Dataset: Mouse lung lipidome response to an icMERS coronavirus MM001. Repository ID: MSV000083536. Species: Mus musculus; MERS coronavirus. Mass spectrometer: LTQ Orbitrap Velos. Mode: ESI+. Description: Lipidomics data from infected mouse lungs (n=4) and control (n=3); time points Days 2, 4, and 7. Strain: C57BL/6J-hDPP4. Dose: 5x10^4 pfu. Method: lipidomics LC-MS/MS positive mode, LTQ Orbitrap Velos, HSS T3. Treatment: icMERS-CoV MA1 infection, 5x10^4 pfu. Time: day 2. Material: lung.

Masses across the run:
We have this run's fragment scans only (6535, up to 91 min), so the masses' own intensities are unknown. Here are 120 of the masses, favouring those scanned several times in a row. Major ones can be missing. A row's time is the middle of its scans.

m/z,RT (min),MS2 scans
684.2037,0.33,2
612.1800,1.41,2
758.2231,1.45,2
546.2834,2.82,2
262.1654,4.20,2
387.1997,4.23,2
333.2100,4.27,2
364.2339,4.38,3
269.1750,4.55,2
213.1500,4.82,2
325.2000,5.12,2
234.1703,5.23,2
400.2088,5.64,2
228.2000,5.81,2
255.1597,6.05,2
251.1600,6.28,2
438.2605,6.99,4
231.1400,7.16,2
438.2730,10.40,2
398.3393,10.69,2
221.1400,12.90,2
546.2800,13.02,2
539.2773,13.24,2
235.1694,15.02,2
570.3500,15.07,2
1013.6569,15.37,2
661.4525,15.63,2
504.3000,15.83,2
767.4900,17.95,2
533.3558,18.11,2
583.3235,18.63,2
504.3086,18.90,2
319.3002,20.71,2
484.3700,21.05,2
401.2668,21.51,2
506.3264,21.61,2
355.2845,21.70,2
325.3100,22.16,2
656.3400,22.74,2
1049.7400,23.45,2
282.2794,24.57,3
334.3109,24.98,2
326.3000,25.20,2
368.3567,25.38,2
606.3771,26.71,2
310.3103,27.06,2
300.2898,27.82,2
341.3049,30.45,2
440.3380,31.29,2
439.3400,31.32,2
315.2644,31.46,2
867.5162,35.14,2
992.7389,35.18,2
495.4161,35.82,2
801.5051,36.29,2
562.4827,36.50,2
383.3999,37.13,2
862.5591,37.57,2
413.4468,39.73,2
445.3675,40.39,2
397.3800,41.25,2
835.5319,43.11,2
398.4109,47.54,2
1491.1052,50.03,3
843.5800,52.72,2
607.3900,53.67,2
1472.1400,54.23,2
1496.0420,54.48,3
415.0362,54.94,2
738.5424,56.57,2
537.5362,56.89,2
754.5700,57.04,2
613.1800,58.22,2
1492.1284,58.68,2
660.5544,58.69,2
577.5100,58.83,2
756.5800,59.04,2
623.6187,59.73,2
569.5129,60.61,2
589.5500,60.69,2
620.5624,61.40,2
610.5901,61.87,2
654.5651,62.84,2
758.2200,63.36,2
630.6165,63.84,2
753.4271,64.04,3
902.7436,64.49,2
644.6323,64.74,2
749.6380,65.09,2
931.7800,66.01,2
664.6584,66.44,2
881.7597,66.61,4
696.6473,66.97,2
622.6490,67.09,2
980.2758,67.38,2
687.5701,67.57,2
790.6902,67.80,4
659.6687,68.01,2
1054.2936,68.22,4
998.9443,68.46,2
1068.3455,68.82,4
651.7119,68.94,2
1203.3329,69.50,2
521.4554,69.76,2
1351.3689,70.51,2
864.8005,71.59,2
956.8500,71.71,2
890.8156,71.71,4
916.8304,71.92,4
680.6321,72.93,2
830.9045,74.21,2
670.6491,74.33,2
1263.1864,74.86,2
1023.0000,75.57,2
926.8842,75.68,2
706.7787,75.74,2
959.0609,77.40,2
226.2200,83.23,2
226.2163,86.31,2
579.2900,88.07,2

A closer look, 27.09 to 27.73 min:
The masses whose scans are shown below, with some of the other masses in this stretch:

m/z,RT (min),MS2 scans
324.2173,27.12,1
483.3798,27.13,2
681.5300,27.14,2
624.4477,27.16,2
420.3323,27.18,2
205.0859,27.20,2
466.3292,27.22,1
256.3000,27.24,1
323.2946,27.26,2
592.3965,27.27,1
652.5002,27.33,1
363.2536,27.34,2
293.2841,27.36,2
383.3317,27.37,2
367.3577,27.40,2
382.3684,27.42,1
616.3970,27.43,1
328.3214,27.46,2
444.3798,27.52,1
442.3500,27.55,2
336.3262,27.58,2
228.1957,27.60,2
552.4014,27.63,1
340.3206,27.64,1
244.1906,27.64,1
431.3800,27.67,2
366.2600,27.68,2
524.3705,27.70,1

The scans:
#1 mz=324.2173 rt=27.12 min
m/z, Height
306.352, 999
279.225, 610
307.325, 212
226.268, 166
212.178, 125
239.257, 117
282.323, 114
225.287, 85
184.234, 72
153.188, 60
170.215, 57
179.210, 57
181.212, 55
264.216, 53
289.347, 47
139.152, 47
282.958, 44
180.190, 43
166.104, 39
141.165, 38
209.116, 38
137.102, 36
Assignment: Tentative composition C18H30NO4+. This scan alone may not settle the call. Some main peaks are unassigned, so the spectrum may be mixed.

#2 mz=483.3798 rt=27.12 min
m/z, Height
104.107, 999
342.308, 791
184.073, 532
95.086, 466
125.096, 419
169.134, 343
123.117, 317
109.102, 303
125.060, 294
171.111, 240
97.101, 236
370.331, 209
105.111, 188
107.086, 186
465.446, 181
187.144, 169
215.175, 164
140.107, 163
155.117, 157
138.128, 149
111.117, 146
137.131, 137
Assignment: Fragments with one fitting formula: 138.128 C9H16N+, 111.117 C8H15+, 109.102 C8H13+, 107.086 C8H11+, 104.107 C5H14NO+, 97.101 C7H13+, 95.086 C7H11+. Often a marker: 104.107 (choline); isomers are possible. Formula: undetermined. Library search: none.

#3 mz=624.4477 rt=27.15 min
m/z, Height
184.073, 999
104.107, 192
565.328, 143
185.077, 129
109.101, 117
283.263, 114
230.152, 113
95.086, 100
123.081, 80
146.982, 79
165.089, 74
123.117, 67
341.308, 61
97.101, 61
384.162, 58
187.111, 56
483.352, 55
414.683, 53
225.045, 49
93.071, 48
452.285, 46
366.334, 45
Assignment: Fragments with one fitting formula: 123.117 C9H15+, 109.101 C8H13+, 104.107 C5H14NO+, 97.101 C7H13+, 95.086 C7H11+. Often a marker: 104.107 (choline); isomers are possible. Formula: undetermined. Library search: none.

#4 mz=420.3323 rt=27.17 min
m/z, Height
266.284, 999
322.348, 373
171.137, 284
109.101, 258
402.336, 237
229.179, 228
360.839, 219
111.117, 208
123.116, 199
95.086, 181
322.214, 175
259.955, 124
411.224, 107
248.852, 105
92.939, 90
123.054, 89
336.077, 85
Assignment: Fragments with one fitting formula: 111.117 C8H15+, 109.101 C8H13+, 95.086 C7H11+. Formula candidates: C22H46NO6+, score 0.38. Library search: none.

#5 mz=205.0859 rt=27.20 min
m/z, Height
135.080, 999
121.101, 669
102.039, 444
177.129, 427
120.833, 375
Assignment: Tentative composition C12H13O3+.
Assigned peaks:
m/z 121.101 C9H13+ (C3O3 lost)
m/z 135.080 C9H11O+ (C3H2O2 lost)
Candidates for C12H12O3 [M+H]+, with the chance of each:
3,5,6-trimethylbenzene-1,2,4-tricarbaldehyde, Cc1c(C)c(C=O)c(C=O)c(C)c1C=O (0.07)
2,4,6-trimethylbenzene-1,3,5-tricarbaldehyde, Cc1c(C=O)c(C)c(C=O)c(C)c1C=O (0.03)
other (0.90)

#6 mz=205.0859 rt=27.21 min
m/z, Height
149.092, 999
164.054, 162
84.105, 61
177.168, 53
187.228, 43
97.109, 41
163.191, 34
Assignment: Tentative composition C12H13O3+. This scan alone may not settle the call. Some main peaks are unassigned, so the spectrum may be mixed.

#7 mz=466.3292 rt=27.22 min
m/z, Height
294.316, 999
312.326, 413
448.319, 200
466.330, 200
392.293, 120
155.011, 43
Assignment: C23H49NO6P+; most likely C23H48NO6P as [M+H]+. No structure assigned. Class: Glycerophospholipids.
Assigned peaks:
m/z 155.011 C3H8O5P+
m/z 294.316 C20H40N+ (C3H9O6P lost)
m/z 312.326 C20H42NO+ (C3H7O5P lost)
m/z 392.293 C20H43NO4P+ (C3H6O2 lost)
m/z 448.319 C23H47NO5P+ (H2O lost)
m/z 466.330 C23H49NO6P+ (precursor)

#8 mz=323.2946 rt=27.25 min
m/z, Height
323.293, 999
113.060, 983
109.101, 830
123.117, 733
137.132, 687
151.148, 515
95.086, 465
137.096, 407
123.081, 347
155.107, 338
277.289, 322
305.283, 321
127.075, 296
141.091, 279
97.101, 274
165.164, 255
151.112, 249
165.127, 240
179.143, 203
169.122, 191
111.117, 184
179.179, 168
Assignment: C21H39O2+; most likely C21H38O2 as [M+H]+. No structure assigned.
Assigned peaks:
m/z 95.086 C7H11+
m/z 97.101 C7H13+
m/z 109.101 C8H13+
m/z 111.117 C8H15+
m/z 113.060 C6H9O2+
m/z 123.081 C8H11O+
m/z 123.117 C9H15+
m/z 127.075 C7H11O2+ (C14H28 lost)
m/z 137.096 C9H13O+ (C12H26O lost)
m/z 137.132 C10H17+ (C11H22O2 lost)
m/z 141.091 C8H13O2+ (C13H26 lost)
m/z 151.112 C10H15O+ (C11H24O lost)
m/z 151.148 C11H19+ (C10H20O2 lost)
m/z 155.107 C9H15O2+ (C12H24 lost)
m/z 165.127 C11H17O+ (C10H22O lost)
m/z 165.164 C12H21+ (C9H18O2 lost)
m/z 169.122 C10H17O2+ (C11H22 lost)
m/z 179.143 C12H19O+ (C9H20O lost)
m/z 179.179 C13H23+ (C8H16O2 lost)
m/z 277.289 C20H37+ (CH2O2 lost)
m/z 305.283 C21H37O+ (H2O lost)
m/z 323.293 C21H39O2+ (precursor)

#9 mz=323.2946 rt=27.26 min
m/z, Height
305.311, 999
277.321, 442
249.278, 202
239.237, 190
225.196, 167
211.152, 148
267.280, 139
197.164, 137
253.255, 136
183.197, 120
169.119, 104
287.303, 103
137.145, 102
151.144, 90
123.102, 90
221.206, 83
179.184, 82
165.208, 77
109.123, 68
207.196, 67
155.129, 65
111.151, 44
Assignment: Composition C21H39O2+; not identified further. This scan alone may not settle the call. Some main peaks are unassigned, so the spectrum may be mixed.

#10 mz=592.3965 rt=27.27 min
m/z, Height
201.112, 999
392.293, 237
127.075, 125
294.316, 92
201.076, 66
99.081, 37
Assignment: Tentative composition C30H59NO8P+. Class: Glycerophospholipids.
Assigned peaks:
m/z 127.075 C7H11O2+
m/z 201.076 C9H13O5+
m/z 201.112 C10H17O4+
m/z 294.316 C20H40N+
m/z 392.293 C20H43NO4P+

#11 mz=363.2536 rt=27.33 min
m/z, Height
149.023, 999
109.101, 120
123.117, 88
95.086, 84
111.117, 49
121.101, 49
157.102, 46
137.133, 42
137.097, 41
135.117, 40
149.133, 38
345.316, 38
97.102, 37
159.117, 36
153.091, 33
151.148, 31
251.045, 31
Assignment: C22H35O4+; most likely C22H34O4 as [M+H]+. No structure assigned. Class: Benzene and substituted derivatives.
Assigned peaks:
m/z 95.086 C7H11+
m/z 109.101 C8H13+
m/z 111.117 C8H15+
m/z 121.101 C9H13+
m/z 123.117 C9H15+
m/z 135.117 C10H15+
m/z 137.097 C9H13O+
m/z 137.133 C10H17+
m/z 149.023 C8H5O3+
m/z 157.102 C12H13+

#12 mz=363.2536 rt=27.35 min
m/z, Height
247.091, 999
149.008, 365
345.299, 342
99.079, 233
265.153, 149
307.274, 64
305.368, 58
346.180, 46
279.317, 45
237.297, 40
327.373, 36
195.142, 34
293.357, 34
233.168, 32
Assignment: Composition C22H35O4+; not identified further. This scan alone may not settle the call. Some main peaks are unassigned, so the spectrum may be mixed.

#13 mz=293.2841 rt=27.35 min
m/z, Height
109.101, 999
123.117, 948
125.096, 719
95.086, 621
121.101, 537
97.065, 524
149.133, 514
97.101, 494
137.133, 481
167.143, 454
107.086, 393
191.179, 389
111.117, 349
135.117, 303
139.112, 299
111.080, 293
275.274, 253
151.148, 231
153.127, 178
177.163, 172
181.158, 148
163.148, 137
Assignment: Composition C20H37O+; not identified further.
Assigned peaks:
m/z 95.086 C7H11+ (C13H26O lost)
m/z 97.065 C6H9O+ (C14H28 lost)
m/z 97.101 C7H13+ (C13H24O lost)
m/z 107.086 C8H11+ (C12H26O lost)
m/z 109.101 C8H13+ (C12H24O lost)
m/z 111.080 C7H11O+ (C13H26 lost)
m/z 111.117 C8H15+ (C12H22O lost)
m/z 121.101 C9H13+ (C11H24O lost)
m/z 123.117 C9H15+ (C11H22O lost)
m/z 125.096 C8H13O+ (C12H24 lost)
m/z 135.117 C10H15+ (C10H22O lost)
m/z 137.133 C10H17+ (C10H20O lost)
m/z 139.112 C9H15O+ (C11H22 lost)
m/z 149.133 C11H17+ (C9H20O lost)
m/z 151.148 C11H19+ (C9H18O lost)
m/z 153.127 C10H17O+ (C10H20 lost)
m/z 163.148 C12H19+ (C8H18O lost)
m/z 167.143 C11H19O+ (C9H18 lost)
m/z 177.163 C13H21+ (C7H16O lost)
m/z 181.158 C12H21O+ (C8H16 lost)
m/z 191.179 C14H23+ (C6H14O lost)
m/z 275.274 C20H35+ (H2O lost)

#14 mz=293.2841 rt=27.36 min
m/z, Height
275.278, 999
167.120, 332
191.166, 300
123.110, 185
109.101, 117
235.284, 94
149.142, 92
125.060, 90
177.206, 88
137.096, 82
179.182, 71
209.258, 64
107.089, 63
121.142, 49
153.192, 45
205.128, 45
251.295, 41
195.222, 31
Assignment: Composition C20H37O+; not identified further. This scan alone may not settle the call.

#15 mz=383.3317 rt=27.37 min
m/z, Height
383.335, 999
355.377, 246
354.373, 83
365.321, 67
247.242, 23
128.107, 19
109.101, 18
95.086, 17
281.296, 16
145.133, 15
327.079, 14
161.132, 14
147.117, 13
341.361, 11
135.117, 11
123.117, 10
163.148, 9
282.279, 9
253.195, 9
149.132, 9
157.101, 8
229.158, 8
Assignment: Losses from the precursor: H2O to 365.321. Fragments with one fitting formula: 147.117 C11H15+, 109.101 C8H13+, 95.086 C7H11+. Formula: undetermined. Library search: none.

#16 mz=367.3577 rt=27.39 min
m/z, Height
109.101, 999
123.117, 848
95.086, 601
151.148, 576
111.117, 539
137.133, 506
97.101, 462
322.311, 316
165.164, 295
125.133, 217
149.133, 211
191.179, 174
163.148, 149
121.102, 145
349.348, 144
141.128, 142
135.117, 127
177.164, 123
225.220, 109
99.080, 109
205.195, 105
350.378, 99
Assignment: C24H47O2+; most likely C24H46O2 as [M+H]+. No structure assigned.
Assigned peaks:
m/z 95.086 C7H11+
m/z 97.101 C7H13+
m/z 99.080 C6H11O+
m/z 109.101 C8H13+
m/z 111.117 C8H15+
m/z 121.102 C9H13+
m/z 123.117 C9H15+
m/z 125.133 C9H17+
m/z 135.117 C10H15+
m/z 137.133 C10H17+
m/z 141.128 C9H17O+
m/z 149.133 C11H17+
m/z 151.148 C11H19+
m/z 163.148 C12H19+
m/z 165.164 C12H21+
m/z 177.164 C13H21+
m/z 191.179 C14H23+
m/z 225.220 C15H29O+ (C9H18O lost)
m/z 349.348 C24H45O+ (H2O lost)

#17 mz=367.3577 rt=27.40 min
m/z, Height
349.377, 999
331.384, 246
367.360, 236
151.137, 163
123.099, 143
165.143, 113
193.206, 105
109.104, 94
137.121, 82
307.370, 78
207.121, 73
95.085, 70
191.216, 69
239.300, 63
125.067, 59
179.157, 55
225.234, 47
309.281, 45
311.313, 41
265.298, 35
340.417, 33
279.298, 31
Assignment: Composition C24H47O2+; not identified further. This scan alone may not settle the call. Some main peaks are unassigned, so the spectrum may be mixed.

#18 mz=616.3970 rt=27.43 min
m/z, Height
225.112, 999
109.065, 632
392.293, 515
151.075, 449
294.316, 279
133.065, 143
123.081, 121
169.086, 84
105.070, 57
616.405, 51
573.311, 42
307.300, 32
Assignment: Tentative composition C32H59NO8P+.
Assigned peaks:
m/z 105.070 C8H9+
m/z 109.065 C7H9O+
m/z 123.081 C8H11O+
m/z 133.065 C9H9O+
m/z 151.075 C9H11O2+
m/z 169.086 C9H13O3+
m/z 225.112 C12H17O4+
m/z 294.316 C20H40N+
m/z 392.293 C20H43NO4P+
m/z 616.405 C32H59NO8P+ (precursor)

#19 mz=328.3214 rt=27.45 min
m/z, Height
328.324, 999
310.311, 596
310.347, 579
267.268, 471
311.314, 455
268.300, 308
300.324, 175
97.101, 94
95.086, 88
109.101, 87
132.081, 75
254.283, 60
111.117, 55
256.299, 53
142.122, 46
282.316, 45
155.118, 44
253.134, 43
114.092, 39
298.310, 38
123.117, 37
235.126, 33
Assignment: C20H42NO2+; most likely C20H41NO2 as [M+H]+. No structure assigned.
Assigned peaks:
m/z 95.086 C7H11+
m/z 97.101 C7H13+
m/z 109.101 C8H13+
m/z 111.117 C8H15+
m/z 114.092 C6H12NO+
m/z 123.117 C9H15+
m/z 142.122 C8H16NO+ (C12H26O lost)
m/z 254.283 C17H36N+ (C3H6O2 lost)
m/z 256.299 C17H38N+ (C3H4O2 lost)
m/z 267.268 C18H35O+ (C2H7NO lost)
m/z 268.300 C18H38N+ (C2H4O2 lost)
m/z 282.316 C19H40N+ (CH2O2 lost)
m/z 298.310 C19H40NO+ (CH2O lost)
m/z 300.324 C19H42NO+ (CO lost)
m/z 310.311 C20H40NO+ (H2O lost)
m/z 328.324 C20H42NO2+ (precursor)
Candidates for C20H41NO2 [M+H]+, with the chance of each:
NAE 18:0, CCCCCCCCCCCCCCCCCC(=O)NCCO (0.20)
other (0.80)

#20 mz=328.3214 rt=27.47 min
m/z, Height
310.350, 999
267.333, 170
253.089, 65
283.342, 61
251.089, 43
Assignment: Tentative composition C20H42NO2+. Some main peaks are unassigned, so the spectrum may be mixed.

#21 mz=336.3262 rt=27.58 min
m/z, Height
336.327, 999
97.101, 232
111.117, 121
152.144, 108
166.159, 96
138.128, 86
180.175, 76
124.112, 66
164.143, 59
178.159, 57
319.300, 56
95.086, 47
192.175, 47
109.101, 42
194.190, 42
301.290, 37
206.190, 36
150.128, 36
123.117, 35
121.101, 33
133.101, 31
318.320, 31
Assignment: C22H42NO+; most likely C22H41NO as [M+H]+. No structure assigned.
Assigned peaks:
m/z 95.086 C7H11+
m/z 97.101 C7H13+
m/z 109.101 C8H13+
m/z 111.117 C8H15+
m/z 121.101 C9H13+
m/z 123.117 C9H15+
m/z 124.112 C8H14N+
m/z 133.101 C10H13+
m/z 138.128 C9H16N+ (C13H26O lost)
m/z 150.128 C10H16N+ (C12H26O lost)
m/z 152.144 C10H18N+ (C12H24O lost)
m/z 164.143 C11H18N+ (C11H24O lost)
m/z 166.159 C11H20N+ (C11H22O lost)
m/z 178.159 C12H20N+ (C10H22O lost)
m/z 180.175 C12H22N+ (C10H20O lost)
m/z 192.175 C13H22N+ (C9H20O lost)
m/z 194.190 C13H24N+ (C9H18O lost)
m/z 206.190 C14H24N+ (C8H18O lost)
m/z 301.290 C22H37+ (H2O + NH3 lost)
m/z 319.300 C22H39O+ (NH3 lost)
m/z 336.327 C22H42NO+ (precursor)

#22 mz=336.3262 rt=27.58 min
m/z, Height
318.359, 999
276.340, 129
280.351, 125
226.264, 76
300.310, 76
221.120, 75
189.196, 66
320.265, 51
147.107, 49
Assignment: Composition C22H42NO+; not identified further. This scan alone may not settle the call. Some main peaks are unassigned, so the spectrum may be mixed.

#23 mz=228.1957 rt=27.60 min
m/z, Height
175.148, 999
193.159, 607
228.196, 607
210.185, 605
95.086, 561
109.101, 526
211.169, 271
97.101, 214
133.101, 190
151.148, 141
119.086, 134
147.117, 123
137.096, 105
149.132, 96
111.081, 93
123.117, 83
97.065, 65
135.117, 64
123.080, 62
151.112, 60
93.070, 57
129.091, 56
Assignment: Composition C13H26NO2+; not identified further. Class: Fatty Acyls.
Assigned peaks:
m/z 93.070 C7H9+
m/z 95.086 C7H11+ (C6H15NO2 lost)
m/z 97.065 C6H9O+ (C7H17NO lost)
m/z 97.101 C7H13+ (C6H13NO2 lost)
m/z 109.101 C8H13+ (C5H13NO2 lost)
m/z 111.081 C7H11O+ (C6H15NO lost)
m/z 119.086 C9H11+
m/z 123.080 C8H11O+
m/z 123.117 C9H15+ (C4H11NO2 lost)
m/z 129.091 C7H13O2+ (C6H13N lost)
m/z 133.101 C10H13+
m/z 135.117 C10H15+
m/z 147.117 C11H15+
m/z 149.132 C11H17+
m/z 151.112 C10H15O+
m/z 151.148 C11H19+ (C2H7NO2 lost)
m/z 175.148 C13H19+ (2 H2O + NH3 lost)
m/z 193.159 C13H21O+ (H2O + NH3 lost)
m/z 210.185 C13H24NO+ (H2O lost)
m/z 211.169 C13H23O2+ (NH3 lost)
m/z 228.196 C13H26NO2+ (precursor)

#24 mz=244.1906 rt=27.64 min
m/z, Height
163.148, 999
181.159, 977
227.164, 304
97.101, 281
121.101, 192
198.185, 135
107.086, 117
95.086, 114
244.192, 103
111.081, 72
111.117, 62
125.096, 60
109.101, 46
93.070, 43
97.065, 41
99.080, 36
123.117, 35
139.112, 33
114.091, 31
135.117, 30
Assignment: Composition C13H26NO3+; not identified further.
Assigned peaks:
m/z 93.070 C7H9+
m/z 95.086 C7H11+ (C6H15NO3 lost)
m/z 97.065 C6H9O+ (C7H17NO2 lost)
m/z 97.101 C7H13+ (C6H13NO3 lost)
m/z 107.086 C8H11+
m/z 109.101 C8H13+ (C5H13NO3 lost)
m/z 111.081 C7H11O+ (C6H15NO2 lost)
m/z 111.117 C8H15+ (C5H11NO3 lost)
m/z 121.101 C9H13+
m/z 125.096 C8H13O+ (C5H13NO2 lost)
m/z 163.148 C12H19+
m/z 181.159 C12H21O+ (CH5NO2 lost)
m/z 198.185 C12H24NO+ (CH2O2 lost)
m/z 227.164 C13H23O3+ (NH3 lost)
m/z 244.192 C13H26NO3+ (precursor)

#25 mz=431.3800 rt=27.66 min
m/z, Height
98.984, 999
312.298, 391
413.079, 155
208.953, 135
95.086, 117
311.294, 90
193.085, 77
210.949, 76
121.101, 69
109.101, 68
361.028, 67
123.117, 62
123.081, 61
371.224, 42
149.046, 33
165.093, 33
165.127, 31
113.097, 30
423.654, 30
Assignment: Fragments with one fitting formula: 123.117 C9H15+, 109.101 C8H13+, 95.086 C7H11+. Formula: undetermined. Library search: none.

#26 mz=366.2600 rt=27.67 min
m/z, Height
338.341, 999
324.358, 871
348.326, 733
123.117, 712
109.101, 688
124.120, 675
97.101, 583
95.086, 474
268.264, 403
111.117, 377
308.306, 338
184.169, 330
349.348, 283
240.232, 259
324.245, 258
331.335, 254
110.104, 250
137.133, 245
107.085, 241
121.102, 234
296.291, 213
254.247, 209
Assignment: Fragments with one fitting formula: 137.133 C10H17+, 123.117 C9H15+, 121.102 C9H13+, 111.117 C8H15+, 109.101 C8H13+, 107.085 C8H11+, 97.101 C7H13+, 95.086 C7H11+. Formula: undetermined. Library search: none.

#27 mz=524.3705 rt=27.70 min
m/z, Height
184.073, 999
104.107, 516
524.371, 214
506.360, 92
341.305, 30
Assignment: Level 3: LPC 18:0 | C26H54NO7P | [M+H]+.
Assigned peaks:
m/z 104.107 C5H14NO+
m/z 184.073 C5H15NO4P+
m/z 506.360 C26H53NO6P+ (H2O lost)
m/z 524.371 C26H55NO7P+ (precursor)

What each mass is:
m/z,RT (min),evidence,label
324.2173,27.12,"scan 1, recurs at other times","tentatively C18H30NO4+ (the spectrum may be mixed) (perhaps background, or a peak's tail)"
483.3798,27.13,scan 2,unknown
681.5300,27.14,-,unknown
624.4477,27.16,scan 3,unknown
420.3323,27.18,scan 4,unknown
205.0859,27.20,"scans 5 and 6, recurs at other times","tentatively C12H13O3+ (perhaps background, or a peak's tail)"
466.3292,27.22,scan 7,probably C23H48NO6P [M+H]+
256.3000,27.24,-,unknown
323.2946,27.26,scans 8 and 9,probably C21H38O2 [M+H]+
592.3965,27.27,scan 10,tentatively C30H59NO8P+
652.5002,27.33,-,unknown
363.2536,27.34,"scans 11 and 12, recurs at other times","probably C22H34O4 [M+H]+ (perhaps background, or a peak's tail)"
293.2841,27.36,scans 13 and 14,C20H37O+
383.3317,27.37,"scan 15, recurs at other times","unknown (perhaps background, or a peak's tail)"
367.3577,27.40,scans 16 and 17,probably C24H46O2 [M+H]+
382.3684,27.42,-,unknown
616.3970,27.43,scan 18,tentatively C32H59NO8P+
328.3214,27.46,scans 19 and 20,probably C20H41NO2 [M+H]+
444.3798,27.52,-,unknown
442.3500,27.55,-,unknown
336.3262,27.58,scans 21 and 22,probably C22H41NO [M+H]+
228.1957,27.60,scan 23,C13H26NO2+
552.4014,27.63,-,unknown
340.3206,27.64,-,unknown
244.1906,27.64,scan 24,C13H26NO3+
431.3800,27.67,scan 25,unknown
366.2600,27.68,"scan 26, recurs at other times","unknown (perhaps background, or a peak's tail)"
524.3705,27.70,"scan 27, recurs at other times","LPC 18:0, C26H54NO7P [M+H]+ (perhaps background, or a peak's tail)"